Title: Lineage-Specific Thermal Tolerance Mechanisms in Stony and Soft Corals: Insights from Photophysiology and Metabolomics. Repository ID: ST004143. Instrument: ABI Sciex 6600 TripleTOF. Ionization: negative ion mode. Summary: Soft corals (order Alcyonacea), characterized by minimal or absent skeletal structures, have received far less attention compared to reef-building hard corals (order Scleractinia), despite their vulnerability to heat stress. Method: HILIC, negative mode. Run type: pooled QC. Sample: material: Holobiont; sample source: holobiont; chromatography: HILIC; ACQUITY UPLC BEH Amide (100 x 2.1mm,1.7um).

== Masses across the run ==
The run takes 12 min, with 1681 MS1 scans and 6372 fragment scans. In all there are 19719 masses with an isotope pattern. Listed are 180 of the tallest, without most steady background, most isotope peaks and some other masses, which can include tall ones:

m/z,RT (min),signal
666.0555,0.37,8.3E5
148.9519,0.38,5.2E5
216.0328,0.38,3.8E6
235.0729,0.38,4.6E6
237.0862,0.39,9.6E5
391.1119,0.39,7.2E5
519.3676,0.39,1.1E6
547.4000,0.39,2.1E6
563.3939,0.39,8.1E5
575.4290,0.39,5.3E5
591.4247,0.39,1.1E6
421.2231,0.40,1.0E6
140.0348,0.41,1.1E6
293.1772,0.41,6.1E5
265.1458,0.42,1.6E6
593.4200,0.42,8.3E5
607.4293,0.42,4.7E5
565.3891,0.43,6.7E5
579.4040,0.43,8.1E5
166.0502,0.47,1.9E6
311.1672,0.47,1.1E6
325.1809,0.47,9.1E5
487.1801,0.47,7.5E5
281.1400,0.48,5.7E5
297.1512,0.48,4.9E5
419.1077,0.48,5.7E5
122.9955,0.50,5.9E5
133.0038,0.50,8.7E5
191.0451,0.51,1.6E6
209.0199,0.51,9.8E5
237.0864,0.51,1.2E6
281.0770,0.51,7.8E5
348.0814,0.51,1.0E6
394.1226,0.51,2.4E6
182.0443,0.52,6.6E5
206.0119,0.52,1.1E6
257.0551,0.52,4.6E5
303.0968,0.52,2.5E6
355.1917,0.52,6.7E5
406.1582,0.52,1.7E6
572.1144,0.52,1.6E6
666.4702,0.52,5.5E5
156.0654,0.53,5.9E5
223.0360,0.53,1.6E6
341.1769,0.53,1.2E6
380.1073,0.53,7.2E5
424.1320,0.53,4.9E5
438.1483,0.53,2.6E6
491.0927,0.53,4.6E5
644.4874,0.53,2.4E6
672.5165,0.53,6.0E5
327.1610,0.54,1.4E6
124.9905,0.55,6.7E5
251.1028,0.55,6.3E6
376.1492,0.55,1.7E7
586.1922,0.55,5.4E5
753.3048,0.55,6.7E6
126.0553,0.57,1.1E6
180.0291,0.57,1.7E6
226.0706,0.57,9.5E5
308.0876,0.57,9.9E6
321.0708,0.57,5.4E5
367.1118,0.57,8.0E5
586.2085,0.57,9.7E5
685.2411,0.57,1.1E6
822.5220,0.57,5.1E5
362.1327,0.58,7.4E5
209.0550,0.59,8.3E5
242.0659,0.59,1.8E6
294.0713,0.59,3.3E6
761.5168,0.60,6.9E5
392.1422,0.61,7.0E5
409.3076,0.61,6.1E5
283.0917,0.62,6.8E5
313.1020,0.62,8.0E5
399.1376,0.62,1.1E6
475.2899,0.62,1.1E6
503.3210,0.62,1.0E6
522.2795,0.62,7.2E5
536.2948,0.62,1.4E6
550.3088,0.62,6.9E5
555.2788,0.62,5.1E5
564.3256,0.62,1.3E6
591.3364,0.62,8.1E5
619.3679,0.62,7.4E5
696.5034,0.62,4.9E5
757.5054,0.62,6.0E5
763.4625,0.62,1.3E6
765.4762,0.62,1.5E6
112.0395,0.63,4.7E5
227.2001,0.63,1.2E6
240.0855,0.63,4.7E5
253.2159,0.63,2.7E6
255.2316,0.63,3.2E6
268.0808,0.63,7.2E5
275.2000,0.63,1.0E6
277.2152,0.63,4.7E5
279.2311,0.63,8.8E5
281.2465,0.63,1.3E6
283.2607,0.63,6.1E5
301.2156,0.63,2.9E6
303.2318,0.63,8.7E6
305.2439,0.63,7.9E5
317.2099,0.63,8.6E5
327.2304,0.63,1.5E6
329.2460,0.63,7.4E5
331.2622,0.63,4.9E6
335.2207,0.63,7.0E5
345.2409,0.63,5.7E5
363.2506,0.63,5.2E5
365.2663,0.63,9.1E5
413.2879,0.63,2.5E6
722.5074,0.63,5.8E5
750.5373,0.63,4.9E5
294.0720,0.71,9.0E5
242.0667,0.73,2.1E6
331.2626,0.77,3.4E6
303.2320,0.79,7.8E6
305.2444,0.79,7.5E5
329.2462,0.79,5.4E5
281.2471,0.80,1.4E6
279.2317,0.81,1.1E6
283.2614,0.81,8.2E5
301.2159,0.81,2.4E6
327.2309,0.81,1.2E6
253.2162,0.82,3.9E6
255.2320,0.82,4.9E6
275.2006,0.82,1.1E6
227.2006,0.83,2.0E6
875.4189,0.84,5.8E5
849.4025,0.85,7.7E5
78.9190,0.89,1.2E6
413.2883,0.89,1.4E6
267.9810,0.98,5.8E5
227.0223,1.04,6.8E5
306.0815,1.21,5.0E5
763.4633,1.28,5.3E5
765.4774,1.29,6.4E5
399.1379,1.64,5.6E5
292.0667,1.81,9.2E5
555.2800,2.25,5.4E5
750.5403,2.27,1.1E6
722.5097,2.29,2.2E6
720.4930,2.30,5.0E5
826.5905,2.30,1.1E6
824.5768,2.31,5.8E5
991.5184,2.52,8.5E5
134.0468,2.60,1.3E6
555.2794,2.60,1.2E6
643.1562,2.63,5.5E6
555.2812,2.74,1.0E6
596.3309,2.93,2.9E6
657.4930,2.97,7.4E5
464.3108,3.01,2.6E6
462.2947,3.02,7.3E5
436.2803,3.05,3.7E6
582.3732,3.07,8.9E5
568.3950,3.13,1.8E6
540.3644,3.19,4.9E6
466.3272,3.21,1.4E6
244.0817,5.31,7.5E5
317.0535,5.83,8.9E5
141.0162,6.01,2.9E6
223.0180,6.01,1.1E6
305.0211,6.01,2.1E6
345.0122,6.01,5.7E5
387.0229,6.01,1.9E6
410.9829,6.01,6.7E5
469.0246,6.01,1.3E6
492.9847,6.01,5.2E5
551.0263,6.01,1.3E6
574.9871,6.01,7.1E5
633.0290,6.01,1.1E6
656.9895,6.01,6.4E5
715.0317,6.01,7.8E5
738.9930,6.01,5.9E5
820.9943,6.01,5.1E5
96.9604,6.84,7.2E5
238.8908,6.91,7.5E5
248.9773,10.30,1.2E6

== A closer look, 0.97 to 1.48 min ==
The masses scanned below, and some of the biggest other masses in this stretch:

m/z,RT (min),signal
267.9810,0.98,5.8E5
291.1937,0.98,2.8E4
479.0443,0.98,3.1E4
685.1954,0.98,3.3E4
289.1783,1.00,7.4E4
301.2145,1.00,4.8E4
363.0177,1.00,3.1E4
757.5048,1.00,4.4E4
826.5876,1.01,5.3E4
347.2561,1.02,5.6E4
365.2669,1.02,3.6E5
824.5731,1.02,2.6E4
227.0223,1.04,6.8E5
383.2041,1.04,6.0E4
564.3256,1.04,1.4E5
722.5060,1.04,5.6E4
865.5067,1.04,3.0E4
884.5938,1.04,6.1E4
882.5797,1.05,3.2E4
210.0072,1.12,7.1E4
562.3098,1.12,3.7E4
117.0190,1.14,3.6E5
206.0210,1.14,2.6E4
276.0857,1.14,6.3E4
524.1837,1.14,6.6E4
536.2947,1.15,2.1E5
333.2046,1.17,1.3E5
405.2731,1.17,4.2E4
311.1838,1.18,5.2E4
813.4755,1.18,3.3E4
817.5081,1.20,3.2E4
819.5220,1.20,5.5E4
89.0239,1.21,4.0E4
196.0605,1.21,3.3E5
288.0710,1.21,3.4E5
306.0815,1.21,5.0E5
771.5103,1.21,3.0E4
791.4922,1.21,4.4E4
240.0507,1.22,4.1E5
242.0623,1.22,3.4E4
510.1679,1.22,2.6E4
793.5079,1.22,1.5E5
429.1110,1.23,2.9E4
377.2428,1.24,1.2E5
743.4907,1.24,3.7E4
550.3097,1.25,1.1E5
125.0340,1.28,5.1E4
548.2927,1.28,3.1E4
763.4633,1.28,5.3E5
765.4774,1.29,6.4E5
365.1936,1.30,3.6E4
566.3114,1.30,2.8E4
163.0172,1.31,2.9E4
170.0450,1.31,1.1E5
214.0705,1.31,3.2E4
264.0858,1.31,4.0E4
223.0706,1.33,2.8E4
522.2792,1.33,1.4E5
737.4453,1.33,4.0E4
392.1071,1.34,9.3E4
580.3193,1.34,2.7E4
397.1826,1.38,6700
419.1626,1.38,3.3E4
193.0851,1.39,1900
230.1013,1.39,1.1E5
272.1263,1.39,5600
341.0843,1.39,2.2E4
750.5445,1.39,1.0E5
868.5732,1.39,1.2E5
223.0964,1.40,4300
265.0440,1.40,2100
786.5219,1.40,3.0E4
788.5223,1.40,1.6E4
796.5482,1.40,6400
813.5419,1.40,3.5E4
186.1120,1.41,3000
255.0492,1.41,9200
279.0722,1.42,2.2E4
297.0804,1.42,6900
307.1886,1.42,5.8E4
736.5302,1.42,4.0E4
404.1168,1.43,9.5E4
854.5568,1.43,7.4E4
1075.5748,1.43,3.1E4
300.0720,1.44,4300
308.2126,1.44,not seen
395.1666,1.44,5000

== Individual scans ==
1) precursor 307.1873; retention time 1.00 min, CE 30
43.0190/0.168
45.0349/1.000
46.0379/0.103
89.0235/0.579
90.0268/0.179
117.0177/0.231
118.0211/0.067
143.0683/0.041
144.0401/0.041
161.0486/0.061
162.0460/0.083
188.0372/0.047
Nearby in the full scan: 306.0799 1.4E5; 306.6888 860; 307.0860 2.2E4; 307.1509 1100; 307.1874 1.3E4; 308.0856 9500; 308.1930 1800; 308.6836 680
Ion formula probably C18H27O4-. The spectrum may be mixed.
Assigned peaks: 43.0190 = C2H3O- | 45.0349 = C2H5O- | 89.0235 = C3H5O3- | 117.0177 = C4H5O4- (C14H22 lost)

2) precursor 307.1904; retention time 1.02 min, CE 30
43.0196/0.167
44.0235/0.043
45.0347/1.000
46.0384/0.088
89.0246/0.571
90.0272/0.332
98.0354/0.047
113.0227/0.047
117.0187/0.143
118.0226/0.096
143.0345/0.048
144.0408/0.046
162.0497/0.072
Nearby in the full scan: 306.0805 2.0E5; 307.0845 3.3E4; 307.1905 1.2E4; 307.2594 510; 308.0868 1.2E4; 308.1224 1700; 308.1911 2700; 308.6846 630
Ion formula probably C18H27O4-. The spectrum may be mixed.
Assigned peaks: 43.0196 = C2H3O- | 45.0347 = C2H5O- | 89.0246 = C3H5O3- | 113.0227 = C5H5O3- (C13H22O lost) | 117.0187 = C4H5O4- (C14H22 lost) | 143.0345 = C6H7O4- (C12H20 lost)

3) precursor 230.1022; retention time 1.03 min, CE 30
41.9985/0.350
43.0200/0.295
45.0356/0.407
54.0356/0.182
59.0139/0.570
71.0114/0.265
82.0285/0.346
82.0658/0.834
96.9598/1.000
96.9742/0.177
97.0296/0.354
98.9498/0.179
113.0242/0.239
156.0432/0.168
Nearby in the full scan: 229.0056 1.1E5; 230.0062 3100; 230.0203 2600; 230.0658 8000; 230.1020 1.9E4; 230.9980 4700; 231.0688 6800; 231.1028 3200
C10H16NO5-; most likely C10H17NO5 as [M-H]-. No structure assigned. Class: Carboxylic acids and derivatives. A better scan would help confirm this.
Candidates for C10H17NO5 [M-H]-, with the chance of each: CCOC(=O)C(=O)NC(CC(C)C)C(=O)O (in silico) 17% | not listed 83%
Assigned peaks: 41.9985 = CNO- (C9H16O4 lost) | 43.0200 = C2H3O- (C8H13NO4 lost) | 45.0356 = C2H5O- (C8H11NO4 lost) | 54.0356 = C3H4N- (C7H12O5 lost) | 59.0139 = C2H3O2- (C8H13NO3 lost) | 82.0285 = C4H4NO- (C6H12O4 lost) | 82.0658 = C5H8N- (C5H8O5 lost) | 97.0296 = C5H5O2- (C5H11NO3 lost) | 113.0242 = C5H5O3- (C5H11NO2 lost)

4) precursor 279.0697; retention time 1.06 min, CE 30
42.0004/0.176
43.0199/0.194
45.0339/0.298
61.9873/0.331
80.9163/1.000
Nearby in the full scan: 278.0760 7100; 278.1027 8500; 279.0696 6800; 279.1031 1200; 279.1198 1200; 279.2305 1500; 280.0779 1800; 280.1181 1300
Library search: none. No formula scored well. Small ions: 45.0339 C2H5O-, 43.0199 C2H3O-.

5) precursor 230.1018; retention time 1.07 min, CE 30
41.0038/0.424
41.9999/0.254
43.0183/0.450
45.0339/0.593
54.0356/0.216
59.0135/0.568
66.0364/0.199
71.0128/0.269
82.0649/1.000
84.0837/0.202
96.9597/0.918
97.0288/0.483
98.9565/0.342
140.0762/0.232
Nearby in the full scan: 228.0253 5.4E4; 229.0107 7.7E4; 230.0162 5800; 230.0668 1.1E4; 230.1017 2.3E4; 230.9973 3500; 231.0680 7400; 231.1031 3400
C10H16NO5-; most likely C10H17NO5 as [M-H]-. No structure assigned. Class: Carboxylic acids and derivatives. A better scan would help confirm this.
Candidates for C10H17NO5 [M-H]-, with the chance of each: CCOC(=O)C(=O)NC(CC(C)C)C(=O)O (in silico) 17% | not listed 83%
Assigned peaks: 41.0038 = C2HO- (C8H15NO4 lost) | 41.9999 = CNO- (C9H16O4 lost) | 43.0183 = C2H3O- (C8H13NO4 lost) | 45.0339 = C2H5O- (C8H11NO4 lost) | 54.0356 = C3H4N- (C7H12O5 lost) | 59.0135 = C2H3O2- (C8H13NO3 lost) | 66.0364 = C4H4N- (C6H12O5 lost) | 71.0128 = C3H3O2- (C7H13NO3 lost) | 82.0649 = C5H8N- (C5H8O5 lost) | 97.0288 = C5H5O2- (C5H11NO3 lost)

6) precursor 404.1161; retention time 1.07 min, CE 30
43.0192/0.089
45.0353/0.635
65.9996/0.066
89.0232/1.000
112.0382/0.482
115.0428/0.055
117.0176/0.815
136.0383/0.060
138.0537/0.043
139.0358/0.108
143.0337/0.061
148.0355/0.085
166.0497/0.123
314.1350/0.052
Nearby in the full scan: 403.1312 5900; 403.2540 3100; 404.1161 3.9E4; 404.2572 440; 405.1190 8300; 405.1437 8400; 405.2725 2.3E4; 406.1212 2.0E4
Ion formula probably C16H22NO11-.
Assigned peaks: 43.0192 = C2H3O- | 45.0353 = C2H5O- | 65.9996 = C3NO- | 89.0232 = C3H5O3- | 117.0176 = C4H5O4- | 143.0337 = C6H7O4- | 166.0497 = C8H8NO3-

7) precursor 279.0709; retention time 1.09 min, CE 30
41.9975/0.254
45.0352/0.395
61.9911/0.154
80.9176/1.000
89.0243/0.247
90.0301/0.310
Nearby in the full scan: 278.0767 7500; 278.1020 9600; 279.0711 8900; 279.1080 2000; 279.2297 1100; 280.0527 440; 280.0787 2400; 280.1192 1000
Ion formula probably C10H15O9-. This ion alone may not settle the call. Some main peaks are unassigned, so the spectrum may be mixed.

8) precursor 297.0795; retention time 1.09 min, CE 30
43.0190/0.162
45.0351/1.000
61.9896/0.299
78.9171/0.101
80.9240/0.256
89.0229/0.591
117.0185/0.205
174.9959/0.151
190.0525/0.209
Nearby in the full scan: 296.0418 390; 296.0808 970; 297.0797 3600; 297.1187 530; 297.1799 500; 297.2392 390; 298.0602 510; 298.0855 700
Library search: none. No formula scored well. Precursor loses C6H12O6 to 117.0185. Small ions: 89.0229 C3H5O3-, 45.0351 C2H5O-, 43.0190 C2H3O-.

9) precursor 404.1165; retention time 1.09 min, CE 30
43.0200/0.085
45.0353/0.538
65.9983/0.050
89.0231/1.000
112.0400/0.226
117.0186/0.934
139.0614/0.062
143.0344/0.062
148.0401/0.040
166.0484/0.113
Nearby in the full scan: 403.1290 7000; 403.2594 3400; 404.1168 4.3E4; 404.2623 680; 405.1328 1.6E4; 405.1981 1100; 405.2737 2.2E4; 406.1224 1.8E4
Ion formula probably C16H22NO11-.
Assigned peaks: 43.0200 = C2H3O- | 45.0353 = C2H5O- | 65.9983 = C3NO- | 89.0231 = C3H5O3- | 112.0400 = C5H6NO2- | 117.0186 = C4H5O4- | 139.0614 = C4H11O5- | 143.0344 = C6H7O4- | 148.0401 = C8H6NO2-

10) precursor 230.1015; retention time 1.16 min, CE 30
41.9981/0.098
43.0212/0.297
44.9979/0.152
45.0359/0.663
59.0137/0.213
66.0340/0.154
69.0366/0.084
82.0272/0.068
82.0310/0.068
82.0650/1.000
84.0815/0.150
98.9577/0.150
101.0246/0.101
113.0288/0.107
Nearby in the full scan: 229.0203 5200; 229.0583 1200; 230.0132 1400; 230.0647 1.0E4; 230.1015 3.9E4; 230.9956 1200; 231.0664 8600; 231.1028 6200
C10H16NO5-; most likely C10H17NO5 as [M-H]-. No structure assigned. Class: Carboxylic acids and derivatives.
Candidates for C10H17NO5 [M-H]-, with the chance of each: CCOC(=O)C(=O)NC(CC(C)C)C(=O)O (in silico) 19% | not listed 81%
Assigned peaks: 41.9981 = CNO- (C9H16O4 lost) | 44.9979 = CHO2- (C9H15NO3 lost) | 45.0359 = C2H5O- (C8H11NO4 lost) | 59.0137 = C2H3O2- (C8H13NO3 lost) | 66.0340 = C4H4N- (C6H12O5 lost) | 82.0310 = C4H4NO- (C6H12O4 lost) | 82.0650 = C5H8N- (C5H8O5 lost) | 84.0815 = C5H10N- (C5H6O5 lost) | 101.0246 = C4H5O3- (C6H11NO2 lost)

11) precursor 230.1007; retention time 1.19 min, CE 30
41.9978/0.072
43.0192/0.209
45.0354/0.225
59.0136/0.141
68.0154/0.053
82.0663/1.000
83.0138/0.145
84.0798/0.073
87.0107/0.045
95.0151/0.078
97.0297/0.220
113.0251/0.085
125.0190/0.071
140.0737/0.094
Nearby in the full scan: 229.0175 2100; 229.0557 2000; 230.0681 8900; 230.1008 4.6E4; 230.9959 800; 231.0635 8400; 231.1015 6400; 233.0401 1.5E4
C10H16NO5-; most likely C10H17NO5 as [M-H]-. No structure assigned. Class: Carboxylic acids and derivatives.
Candidates for C10H17NO5 [M-H]-, with the chance of each: CCOC(=O)C(=O)NC(CC(C)C)C(=O)O (in silico) 19% | not listed 81%
Assigned peaks: 41.9978 = CNO- (C9H16O4 lost) | 43.0192 = C2H3O- (C8H13NO4 lost) | 45.0354 = C2H5O- (C8H11NO4 lost) | 59.0136 = C2H3O2- (C8H13NO3 lost) | 68.0154 = C3H2NO- (C7H14O4 lost) | 82.0663 = C5H8N- (C5H8O5 lost) | 83.0138 = C4H3O2- (C6H13NO3 lost) | 95.0151 = C5H3O2- (C5H13NO3 lost) | 97.0297 = C5H5O2- (C5H11NO3 lost) | 113.0251 = C5H5O3- (C5H11NO2 lost)

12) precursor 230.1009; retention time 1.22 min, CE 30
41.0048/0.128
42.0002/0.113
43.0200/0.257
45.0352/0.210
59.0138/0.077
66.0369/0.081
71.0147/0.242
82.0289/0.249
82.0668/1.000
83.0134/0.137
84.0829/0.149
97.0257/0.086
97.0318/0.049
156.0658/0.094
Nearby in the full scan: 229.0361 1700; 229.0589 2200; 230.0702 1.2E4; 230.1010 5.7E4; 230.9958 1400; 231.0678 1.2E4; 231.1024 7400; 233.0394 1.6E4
C10H16NO5-; most likely C10H17NO5 as [M-H]-. No structure assigned. Class: Carboxylic acids and derivatives.
Candidates for C10H17NO5 [M-H]-, with the chance of each: CCOC(=O)C(=O)NC(CC(C)C)C(=O)O (in silico) 19% | not listed 81%
Assigned peaks: 41.0048 = C2HO- (C8H15NO4 lost) | 42.0002 = CNO- (C9H16O4 lost) | 43.0200 = C2H3O- (C8H13NO4 lost) | 45.0352 = C2H5O- (C8H11NO4 lost) | 59.0138 = C2H3O2- (C8H13NO3 lost) | 71.0147 = C3H3O2- (C7H13NO3 lost) | 82.0289 = C4H4NO- (C6H12O4 lost) | 82.0668 = C5H8N- (C5H8O5 lost) | 83.0134 = C4H3O2- (C6H13NO3 lost) | 84.0829 = C5H10N- (C5H6O5 lost) | 156.0658 = C7H10NO3- (C3H6O2 lost)

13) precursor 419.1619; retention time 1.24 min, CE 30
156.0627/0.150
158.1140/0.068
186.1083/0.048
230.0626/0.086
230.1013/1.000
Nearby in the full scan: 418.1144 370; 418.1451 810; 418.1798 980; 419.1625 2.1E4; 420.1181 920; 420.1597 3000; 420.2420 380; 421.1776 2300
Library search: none. Candidate ion formulas, none certain: C21H27N2O5S- 0.16.

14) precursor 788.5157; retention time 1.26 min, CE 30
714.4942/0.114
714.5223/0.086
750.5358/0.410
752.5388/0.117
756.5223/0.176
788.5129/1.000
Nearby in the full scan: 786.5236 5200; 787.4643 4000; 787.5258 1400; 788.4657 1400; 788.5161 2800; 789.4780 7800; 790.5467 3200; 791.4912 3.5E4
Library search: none. No formula scored well. Precursor loses HCl to 752.5388, C2H2O3 to 714.5223.

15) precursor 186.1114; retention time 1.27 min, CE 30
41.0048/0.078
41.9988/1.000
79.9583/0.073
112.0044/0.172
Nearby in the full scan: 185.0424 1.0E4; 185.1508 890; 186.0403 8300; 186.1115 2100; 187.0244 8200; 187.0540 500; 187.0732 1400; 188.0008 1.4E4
Ion formula probably C9H16NO3-. The spectrum may be mixed.
Candidates for C9H17NO3 [M-H]-, with the chance of each: Pivagabine, CC(C)(C)C(=O)NCCCC(=O)O 43% | not listed 57%
Assigned peaks: 41.0048 = C2HO- (C7H15NO2 lost) | 41.9988 = CNO- (C8H16O2 lost)

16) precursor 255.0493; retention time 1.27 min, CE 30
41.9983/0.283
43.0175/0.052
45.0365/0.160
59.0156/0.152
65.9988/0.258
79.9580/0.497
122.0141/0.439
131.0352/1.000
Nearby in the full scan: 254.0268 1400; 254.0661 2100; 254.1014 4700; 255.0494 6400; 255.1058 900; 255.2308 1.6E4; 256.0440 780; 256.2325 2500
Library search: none. No formula scored well. Small ions: 59.0156 C2H3O2-, 43.0175 C2H3O-. The spectrum may be mixed.

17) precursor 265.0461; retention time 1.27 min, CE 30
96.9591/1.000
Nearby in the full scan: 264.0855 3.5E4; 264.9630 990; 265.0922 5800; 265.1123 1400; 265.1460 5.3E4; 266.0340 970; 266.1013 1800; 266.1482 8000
Reads as inorganic or metal-containing ion. The spectrum may be mixed.

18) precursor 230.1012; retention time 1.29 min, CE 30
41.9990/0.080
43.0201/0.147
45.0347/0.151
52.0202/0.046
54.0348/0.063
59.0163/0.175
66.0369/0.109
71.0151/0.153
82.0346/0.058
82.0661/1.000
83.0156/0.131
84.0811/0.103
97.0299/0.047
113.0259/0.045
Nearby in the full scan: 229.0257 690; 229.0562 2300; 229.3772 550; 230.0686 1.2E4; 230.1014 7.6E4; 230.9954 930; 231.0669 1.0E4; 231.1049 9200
C10H16NO5-; most likely C10H17NO5 as [M-H]-. No structure assigned. Class: Carboxylic acids and derivatives.
Candidates for C10H17NO5 [M-H]-, with the chance of each: CCOC(=O)C(=O)NC(CC(C)C)C(=O)O (in silico) 19% | not listed 81%
Assigned peaks: 41.9990 = CNO- (C9H16O4 lost) | 43.0201 = C2H3O- (C8H13NO4 lost) | 45.0347 = C2H5O- (C8H11NO4 lost) | 52.0202 = C3H2N- (C7H14O5 lost) | 54.0348 = C3H4N- (C7H12O5 lost) | 71.0151 = C3H3O2- (C7H13NO3 lost) | 82.0661 = C5H8N- (C5H8O5 lost) | 83.0156 = C4H3O2- (C6H13NO3 lost) | 84.0811 = C5H10N- (C5H6O5 lost) | 97.0299 = C5H5O2- (C5H11NO3 lost) | 113.0259 = C5H5O3- (C5H11NO2 lost)

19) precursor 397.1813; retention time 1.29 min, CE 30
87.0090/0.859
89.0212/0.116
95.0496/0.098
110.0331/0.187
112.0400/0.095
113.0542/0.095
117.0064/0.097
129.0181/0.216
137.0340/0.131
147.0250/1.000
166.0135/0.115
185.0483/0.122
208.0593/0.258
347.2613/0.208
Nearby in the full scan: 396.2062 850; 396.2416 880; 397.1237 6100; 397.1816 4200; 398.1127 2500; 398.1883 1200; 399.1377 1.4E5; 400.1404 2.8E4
Ion formula probably C20H29O8-. A better scan would help confirm this. The spectrum may be mixed.
Assigned peaks: 87.0090 = C3H3O3- | 95.0496 = C6H7O- | 129.0181 = C5H5O4-

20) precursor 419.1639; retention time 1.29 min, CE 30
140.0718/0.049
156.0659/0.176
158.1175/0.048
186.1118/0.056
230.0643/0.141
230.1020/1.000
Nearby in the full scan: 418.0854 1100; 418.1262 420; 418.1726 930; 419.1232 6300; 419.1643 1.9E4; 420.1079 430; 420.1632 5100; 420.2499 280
Ion formula probably C20H28NaO8-. This ion alone may not settle the call. Some main peaks are unassigned, so the spectrum may be mixed.

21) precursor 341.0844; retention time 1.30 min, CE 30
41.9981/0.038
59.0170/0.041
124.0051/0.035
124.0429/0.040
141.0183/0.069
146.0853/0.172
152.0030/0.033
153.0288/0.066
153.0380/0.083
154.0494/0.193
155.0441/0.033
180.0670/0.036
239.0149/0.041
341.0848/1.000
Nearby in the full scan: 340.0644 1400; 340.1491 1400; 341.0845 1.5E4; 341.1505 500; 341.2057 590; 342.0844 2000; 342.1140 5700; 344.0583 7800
C11H21N2O6S2-; most likely C11H22N2O6S2 as [M-H]-. No structure assigned. Class: Carboxylic acids and derivatives. A better scan would help confirm this.
Candidates for C11H22N2O6S2 [M-H]-, with the chance of each: CC(C)(CO)C(O)C(=O)NCCC(=O)NCCS(=O)(=O)S (in silico) 11% | not listed 89%
Assigned peaks: 41.9981 = CNO- | 124.0429 = C3H10NO2S- | 141.0183 = C6H5O4- | 152.0030 = C3H6NO4S- (C8H15NO2S lost) | 153.0380 = C8H9OS- | 154.0494 = C7H8NO3- | 180.0670 = C9H10NO3- | 239.0149 = C6H11N2O4S2- (C5H10O2 lost) | 341.0848 = C11H21N2O6S2- precursor

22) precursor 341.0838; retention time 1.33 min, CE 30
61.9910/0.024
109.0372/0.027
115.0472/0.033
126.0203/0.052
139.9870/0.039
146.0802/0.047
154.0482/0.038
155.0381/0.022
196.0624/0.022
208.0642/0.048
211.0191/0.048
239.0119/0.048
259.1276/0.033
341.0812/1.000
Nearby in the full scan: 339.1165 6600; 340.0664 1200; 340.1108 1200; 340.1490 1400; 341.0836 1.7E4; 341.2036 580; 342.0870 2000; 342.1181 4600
The ion is C11H21N2O6S2-. Class: Carboxylic acids and derivatives. A better scan would help confirm this.
Assigned peaks: 126.0203 = C5H4NO3- | 146.0802 = C6H12NO3- (C5H9NO3S2 lost) | 155.0381 = C4H11O4S- (C7H10N2O2S lost) | 208.0642 = C7H14NO4S- (C4H7NO2S lost) | 259.1276 = C11H19N2O5- (H2OS2 lost) | 341.0812 = C11H21N2O6S2- precursor

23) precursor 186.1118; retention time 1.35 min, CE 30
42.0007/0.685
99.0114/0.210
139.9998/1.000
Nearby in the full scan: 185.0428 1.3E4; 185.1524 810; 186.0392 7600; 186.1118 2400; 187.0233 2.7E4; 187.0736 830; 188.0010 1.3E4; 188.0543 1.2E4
The ion is C9H16NO3-. A better scan would help confirm this. Some main peaks are unassigned, so the spectrum may be mixed. The spectrum may be mixed.

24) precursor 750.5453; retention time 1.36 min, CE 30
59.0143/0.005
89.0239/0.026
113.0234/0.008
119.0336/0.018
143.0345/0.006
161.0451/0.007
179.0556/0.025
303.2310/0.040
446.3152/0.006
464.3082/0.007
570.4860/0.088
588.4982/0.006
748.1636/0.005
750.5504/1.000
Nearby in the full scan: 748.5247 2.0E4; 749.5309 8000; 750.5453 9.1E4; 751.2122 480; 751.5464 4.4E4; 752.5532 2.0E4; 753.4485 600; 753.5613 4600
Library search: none. Candidate ion formulas, none certain: C43H77NO7P- 0.52; C43H76NO9- 0.28. The first would be C43H78NO7P as [M-H]-. Under C43H77NO7P-: peaks explained: 588.4982 C37H66NO4-, 303.2310 C20H31O2-, 143.0345 C6H7O4-, 119.0336 C4H7O4-, 113.0234 C5H5O3-, 89.0239 C3H5O3-, 59.0143 C2H3O2-. Precursor loses C6H12O6 to 570.4860.

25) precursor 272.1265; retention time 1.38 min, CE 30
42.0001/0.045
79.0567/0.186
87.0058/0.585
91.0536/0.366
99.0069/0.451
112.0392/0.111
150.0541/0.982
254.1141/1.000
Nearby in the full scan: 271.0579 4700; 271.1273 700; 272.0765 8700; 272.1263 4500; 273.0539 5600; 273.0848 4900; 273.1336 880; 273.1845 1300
Ion formula probably C16H18NO3-. A better scan would help confirm this. The spectrum may be mixed.
Assigned peaks: 42.0001 = CNO- | 79.0567 = C6H7- (C10H11NO3 lost) | 91.0536 = C7H7- (C9H11NO3 lost) | 99.0069 = C4H3O3- (C12H15N lost) | 112.0392 = C5H6NO2- (C11H12O lost) | 150.0541 = C8H8NO2- (C8H10O lost)

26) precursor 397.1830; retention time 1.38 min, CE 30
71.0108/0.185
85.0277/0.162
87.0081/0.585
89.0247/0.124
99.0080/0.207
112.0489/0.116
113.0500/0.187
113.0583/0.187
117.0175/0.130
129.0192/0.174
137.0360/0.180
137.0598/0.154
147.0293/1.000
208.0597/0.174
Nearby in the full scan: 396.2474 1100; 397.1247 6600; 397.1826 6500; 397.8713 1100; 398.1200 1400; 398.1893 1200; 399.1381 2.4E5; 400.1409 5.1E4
Ion formula probably C20H29O8-. A better scan would help confirm this. The spectrum may be mixed.
Assigned peaks: 85.0277 = C4H5O2- | 87.0081 = C3H3O3- | 89.0247 = C3H5O3- | 99.0080 = C4H3O3- | 117.0175 = C4H5O4- | 129.0192 = C5H5O4- | 137.0598 = C8H9O2- | 147.0293 = C5H7O5-

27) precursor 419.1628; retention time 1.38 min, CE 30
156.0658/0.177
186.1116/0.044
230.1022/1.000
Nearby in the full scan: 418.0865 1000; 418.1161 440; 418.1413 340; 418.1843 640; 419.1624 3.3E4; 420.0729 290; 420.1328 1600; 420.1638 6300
Ion formula probably C20H28NaO8-. This ion alone may not settle the call. Some main peaks are unassigned, so the spectrum may be mixed.

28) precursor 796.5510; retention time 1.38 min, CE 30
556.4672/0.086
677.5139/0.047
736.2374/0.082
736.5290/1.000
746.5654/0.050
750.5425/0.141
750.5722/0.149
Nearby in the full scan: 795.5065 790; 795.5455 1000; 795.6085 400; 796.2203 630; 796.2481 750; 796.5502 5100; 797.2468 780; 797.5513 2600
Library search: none. No formula scored well. Precursor loses CH2O2 to 750.5425, C2H4O2 to 736.5290.

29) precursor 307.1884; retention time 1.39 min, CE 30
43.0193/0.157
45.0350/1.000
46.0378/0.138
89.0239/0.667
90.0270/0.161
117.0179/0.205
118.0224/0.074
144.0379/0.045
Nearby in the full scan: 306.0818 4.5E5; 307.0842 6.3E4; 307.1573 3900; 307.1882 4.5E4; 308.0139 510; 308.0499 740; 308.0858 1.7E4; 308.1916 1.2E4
Ion formula probably C18H27O4-. The spectrum may be mixed.
Assigned peaks: 43.0193 = C2H3O- | 45.0350 = C2H5O- | 89.0239 = C3H5O3- | 117.0179 = C4H5O4- (C14H22 lost)

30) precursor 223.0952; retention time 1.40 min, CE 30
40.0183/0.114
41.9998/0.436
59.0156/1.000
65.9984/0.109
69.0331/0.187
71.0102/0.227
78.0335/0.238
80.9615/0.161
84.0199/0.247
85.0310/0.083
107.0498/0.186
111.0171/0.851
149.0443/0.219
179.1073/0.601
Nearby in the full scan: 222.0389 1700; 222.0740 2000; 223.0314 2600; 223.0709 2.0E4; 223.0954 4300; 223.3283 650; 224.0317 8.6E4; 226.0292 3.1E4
The ion is C12H15O4-. A better scan would help confirm this. The spectrum may be mixed.
Assigned peaks: 59.0156 = C2H3O2- (C10H12O2 lost) | 69.0331 = C4H5O- (C8H10O3 lost) | 85.0310 = C4H5O2- (C8H10O2 lost) | 107.0498 = C7H7O- (C5H8O3 lost) | 179.1073 = C11H15O2- (CO2 lost)

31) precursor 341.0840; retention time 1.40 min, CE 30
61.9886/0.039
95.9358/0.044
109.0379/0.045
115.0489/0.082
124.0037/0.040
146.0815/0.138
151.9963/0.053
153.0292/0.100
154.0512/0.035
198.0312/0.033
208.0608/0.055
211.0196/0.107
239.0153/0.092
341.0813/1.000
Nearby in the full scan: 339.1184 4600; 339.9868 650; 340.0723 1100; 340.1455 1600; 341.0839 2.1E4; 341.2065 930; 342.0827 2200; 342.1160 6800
The ion is C11H21N2O6S2-. Class: Carboxylic acids and derivatives. A better scan would help confirm this.
Assigned peaks: 146.0815 = C6H12NO3- (C5H9NO3S2 lost) | 153.0292 = C6H5N2O3- | 154.0512 = C7H8NO3- | 208.0608 = C10H10NO4- | 239.0153 = C6H11N2O4S2- (C5H10O2 lost) | 341.0813 = C11H21N2O6S2- precursor

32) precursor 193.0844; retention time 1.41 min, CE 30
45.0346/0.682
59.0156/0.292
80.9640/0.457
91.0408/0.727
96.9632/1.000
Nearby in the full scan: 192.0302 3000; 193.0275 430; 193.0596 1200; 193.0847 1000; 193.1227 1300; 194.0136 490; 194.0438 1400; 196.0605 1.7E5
Ion formula probably C11H13O3-. A better scan would help confirm this. The spectrum may be mixed.
Assigned peaks: 45.0346 = C2H5O- (C9H8O2 lost) | 59.0156 = C2H3O2- (C9H10O lost) | 91.0408 = C3H7O3- (C8H6 lost)

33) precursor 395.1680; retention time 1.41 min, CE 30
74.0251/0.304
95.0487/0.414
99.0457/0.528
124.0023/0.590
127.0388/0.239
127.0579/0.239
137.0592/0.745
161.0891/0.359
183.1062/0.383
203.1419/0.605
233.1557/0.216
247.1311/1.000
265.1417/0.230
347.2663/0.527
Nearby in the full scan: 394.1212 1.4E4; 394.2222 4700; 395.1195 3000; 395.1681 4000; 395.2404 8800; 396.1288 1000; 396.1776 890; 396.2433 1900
Ion formula probably C20H27O8-. A better scan would help confirm this. The spectrum may be mixed.
Assigned peaks: 95.0487 = C6H7O- | 99.0457 = C5H7O2- | 127.0388 = C6H7O3- | 137.0592 = C8H9O2- | 203.1419 = C14H19O- (C6H8O7 lost) | 233.1557 = C15H21O2- (C5H6O6 lost) | 247.1311 = C15H19O3- (C5H8O5 lost) | 265.1417 = C15H21O4- (C5H6O4 lost)

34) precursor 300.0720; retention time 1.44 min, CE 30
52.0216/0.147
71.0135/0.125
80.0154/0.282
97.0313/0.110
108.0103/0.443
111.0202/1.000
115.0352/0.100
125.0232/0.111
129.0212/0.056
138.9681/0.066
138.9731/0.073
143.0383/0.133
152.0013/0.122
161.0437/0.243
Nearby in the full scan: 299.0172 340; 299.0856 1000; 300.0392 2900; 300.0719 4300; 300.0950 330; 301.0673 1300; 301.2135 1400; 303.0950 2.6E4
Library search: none. No formula scored well. Small ions: 80.0154 C4H2NO-, 71.0135 C3H3O2-.

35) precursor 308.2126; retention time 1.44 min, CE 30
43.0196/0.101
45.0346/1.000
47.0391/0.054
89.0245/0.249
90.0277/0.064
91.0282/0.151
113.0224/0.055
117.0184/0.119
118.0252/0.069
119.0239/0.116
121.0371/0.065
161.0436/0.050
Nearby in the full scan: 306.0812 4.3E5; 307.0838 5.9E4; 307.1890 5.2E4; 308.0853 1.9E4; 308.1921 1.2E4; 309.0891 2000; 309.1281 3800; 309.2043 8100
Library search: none. No formula scored well. Small ions: 45.0346 C2H5O-, 43.0196 C2H3O-.

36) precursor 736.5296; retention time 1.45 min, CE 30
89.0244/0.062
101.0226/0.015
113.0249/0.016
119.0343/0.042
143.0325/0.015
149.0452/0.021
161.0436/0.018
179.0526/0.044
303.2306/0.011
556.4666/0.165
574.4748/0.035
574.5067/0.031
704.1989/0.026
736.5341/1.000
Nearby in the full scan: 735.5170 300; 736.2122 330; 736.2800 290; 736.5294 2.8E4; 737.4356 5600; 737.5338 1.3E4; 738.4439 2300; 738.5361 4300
Ion formula probably C42H74NO9-.
Assigned peaks: 89.0244 = C3H5O3- | 101.0226 = C4H5O3- | 113.0249 = C5H5O3- | 119.0343 = C4H7O4- | 149.0452 = C5H9O5- | 161.0436 = C6H9O5- | 303.2306 = C20H31O2- | 574.5067 = C33H68NO6- (C9H6O3 lost) | 736.5341 = C42H74NO9- precursor

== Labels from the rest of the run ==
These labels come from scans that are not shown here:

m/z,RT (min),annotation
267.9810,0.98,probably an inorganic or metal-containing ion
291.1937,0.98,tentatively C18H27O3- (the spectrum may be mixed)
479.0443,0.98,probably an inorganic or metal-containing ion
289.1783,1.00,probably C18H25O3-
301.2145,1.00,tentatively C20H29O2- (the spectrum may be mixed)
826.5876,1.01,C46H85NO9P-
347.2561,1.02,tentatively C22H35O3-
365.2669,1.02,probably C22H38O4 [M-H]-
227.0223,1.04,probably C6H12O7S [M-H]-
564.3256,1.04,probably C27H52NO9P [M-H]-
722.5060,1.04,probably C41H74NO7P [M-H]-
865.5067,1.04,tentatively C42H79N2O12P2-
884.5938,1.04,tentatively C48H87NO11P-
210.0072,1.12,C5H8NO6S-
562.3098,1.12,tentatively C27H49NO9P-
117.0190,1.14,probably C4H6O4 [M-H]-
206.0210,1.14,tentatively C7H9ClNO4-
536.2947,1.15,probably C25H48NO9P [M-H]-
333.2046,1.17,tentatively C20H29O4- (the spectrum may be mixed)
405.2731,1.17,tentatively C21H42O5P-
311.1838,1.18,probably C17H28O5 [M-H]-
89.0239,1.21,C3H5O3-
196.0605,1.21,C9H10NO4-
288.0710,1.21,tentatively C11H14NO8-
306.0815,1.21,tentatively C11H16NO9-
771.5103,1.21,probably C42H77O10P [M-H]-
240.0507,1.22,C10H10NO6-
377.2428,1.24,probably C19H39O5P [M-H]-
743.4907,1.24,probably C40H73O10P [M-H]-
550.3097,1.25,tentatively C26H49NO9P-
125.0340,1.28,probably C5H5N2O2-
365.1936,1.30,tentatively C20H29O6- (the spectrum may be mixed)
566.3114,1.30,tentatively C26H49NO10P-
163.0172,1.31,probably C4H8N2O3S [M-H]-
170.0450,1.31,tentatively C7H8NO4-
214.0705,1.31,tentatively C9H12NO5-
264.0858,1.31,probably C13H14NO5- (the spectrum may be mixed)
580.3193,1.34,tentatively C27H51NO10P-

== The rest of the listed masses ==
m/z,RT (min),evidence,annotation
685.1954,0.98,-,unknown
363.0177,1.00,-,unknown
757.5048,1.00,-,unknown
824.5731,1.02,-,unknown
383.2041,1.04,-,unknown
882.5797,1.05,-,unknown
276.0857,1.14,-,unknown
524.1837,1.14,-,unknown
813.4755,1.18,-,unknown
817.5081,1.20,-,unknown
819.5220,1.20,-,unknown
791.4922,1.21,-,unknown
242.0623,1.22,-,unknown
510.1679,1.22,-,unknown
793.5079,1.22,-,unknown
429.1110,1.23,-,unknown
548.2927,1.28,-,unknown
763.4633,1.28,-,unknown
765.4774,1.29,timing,probably [M+Na-2H]- of the molecule that gives 743.4907 (C40H73O10P)
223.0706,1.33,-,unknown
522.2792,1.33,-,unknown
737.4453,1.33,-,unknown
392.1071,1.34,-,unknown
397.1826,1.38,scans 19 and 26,tentatively C20H29O8- (the spectrum may be mixed)
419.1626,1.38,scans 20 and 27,tentatively C20H28NaO8- (the spectrum may be mixed)
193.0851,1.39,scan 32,tentatively C11H13O3- (the spectrum may be mixed)
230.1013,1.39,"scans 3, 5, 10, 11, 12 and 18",probably C10H17NO5 [M-H]-
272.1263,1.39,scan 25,tentatively C16H18NO3- (the spectrum may be mixed)
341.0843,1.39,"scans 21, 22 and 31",probably C11H22N2O6S2 [M-H]-
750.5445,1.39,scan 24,unknown
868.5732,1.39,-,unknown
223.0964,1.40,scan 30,probably C12H15O4- (the spectrum may be mixed)
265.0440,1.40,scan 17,probably an inorganic or metal-containing ion
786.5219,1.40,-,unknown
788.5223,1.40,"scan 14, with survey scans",probably an isotope peak of 786.5219
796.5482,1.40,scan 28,unknown
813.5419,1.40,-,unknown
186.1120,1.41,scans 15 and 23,tentatively C9H16NO3- (the spectrum may be mixed)
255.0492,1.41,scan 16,unknown
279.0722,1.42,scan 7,tentatively C10H15O9- (the spectrum may be mixed)
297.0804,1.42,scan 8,unknown
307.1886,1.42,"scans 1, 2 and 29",tentatively C18H27O4- (the spectrum may be mixed)
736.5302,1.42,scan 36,tentatively C42H74NO9-
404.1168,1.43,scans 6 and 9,tentatively C16H22NO11-
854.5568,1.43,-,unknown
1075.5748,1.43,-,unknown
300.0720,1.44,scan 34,unknown
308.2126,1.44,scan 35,unknown
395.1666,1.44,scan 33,tentatively C20H27O8- (the spectrum may be mixed)

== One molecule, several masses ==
- At 1.24 min, 2 masses probably come from one molecule, C40H73O10P: 743.4907 [M-H]- and 765.4774 [M+Na-2H]-.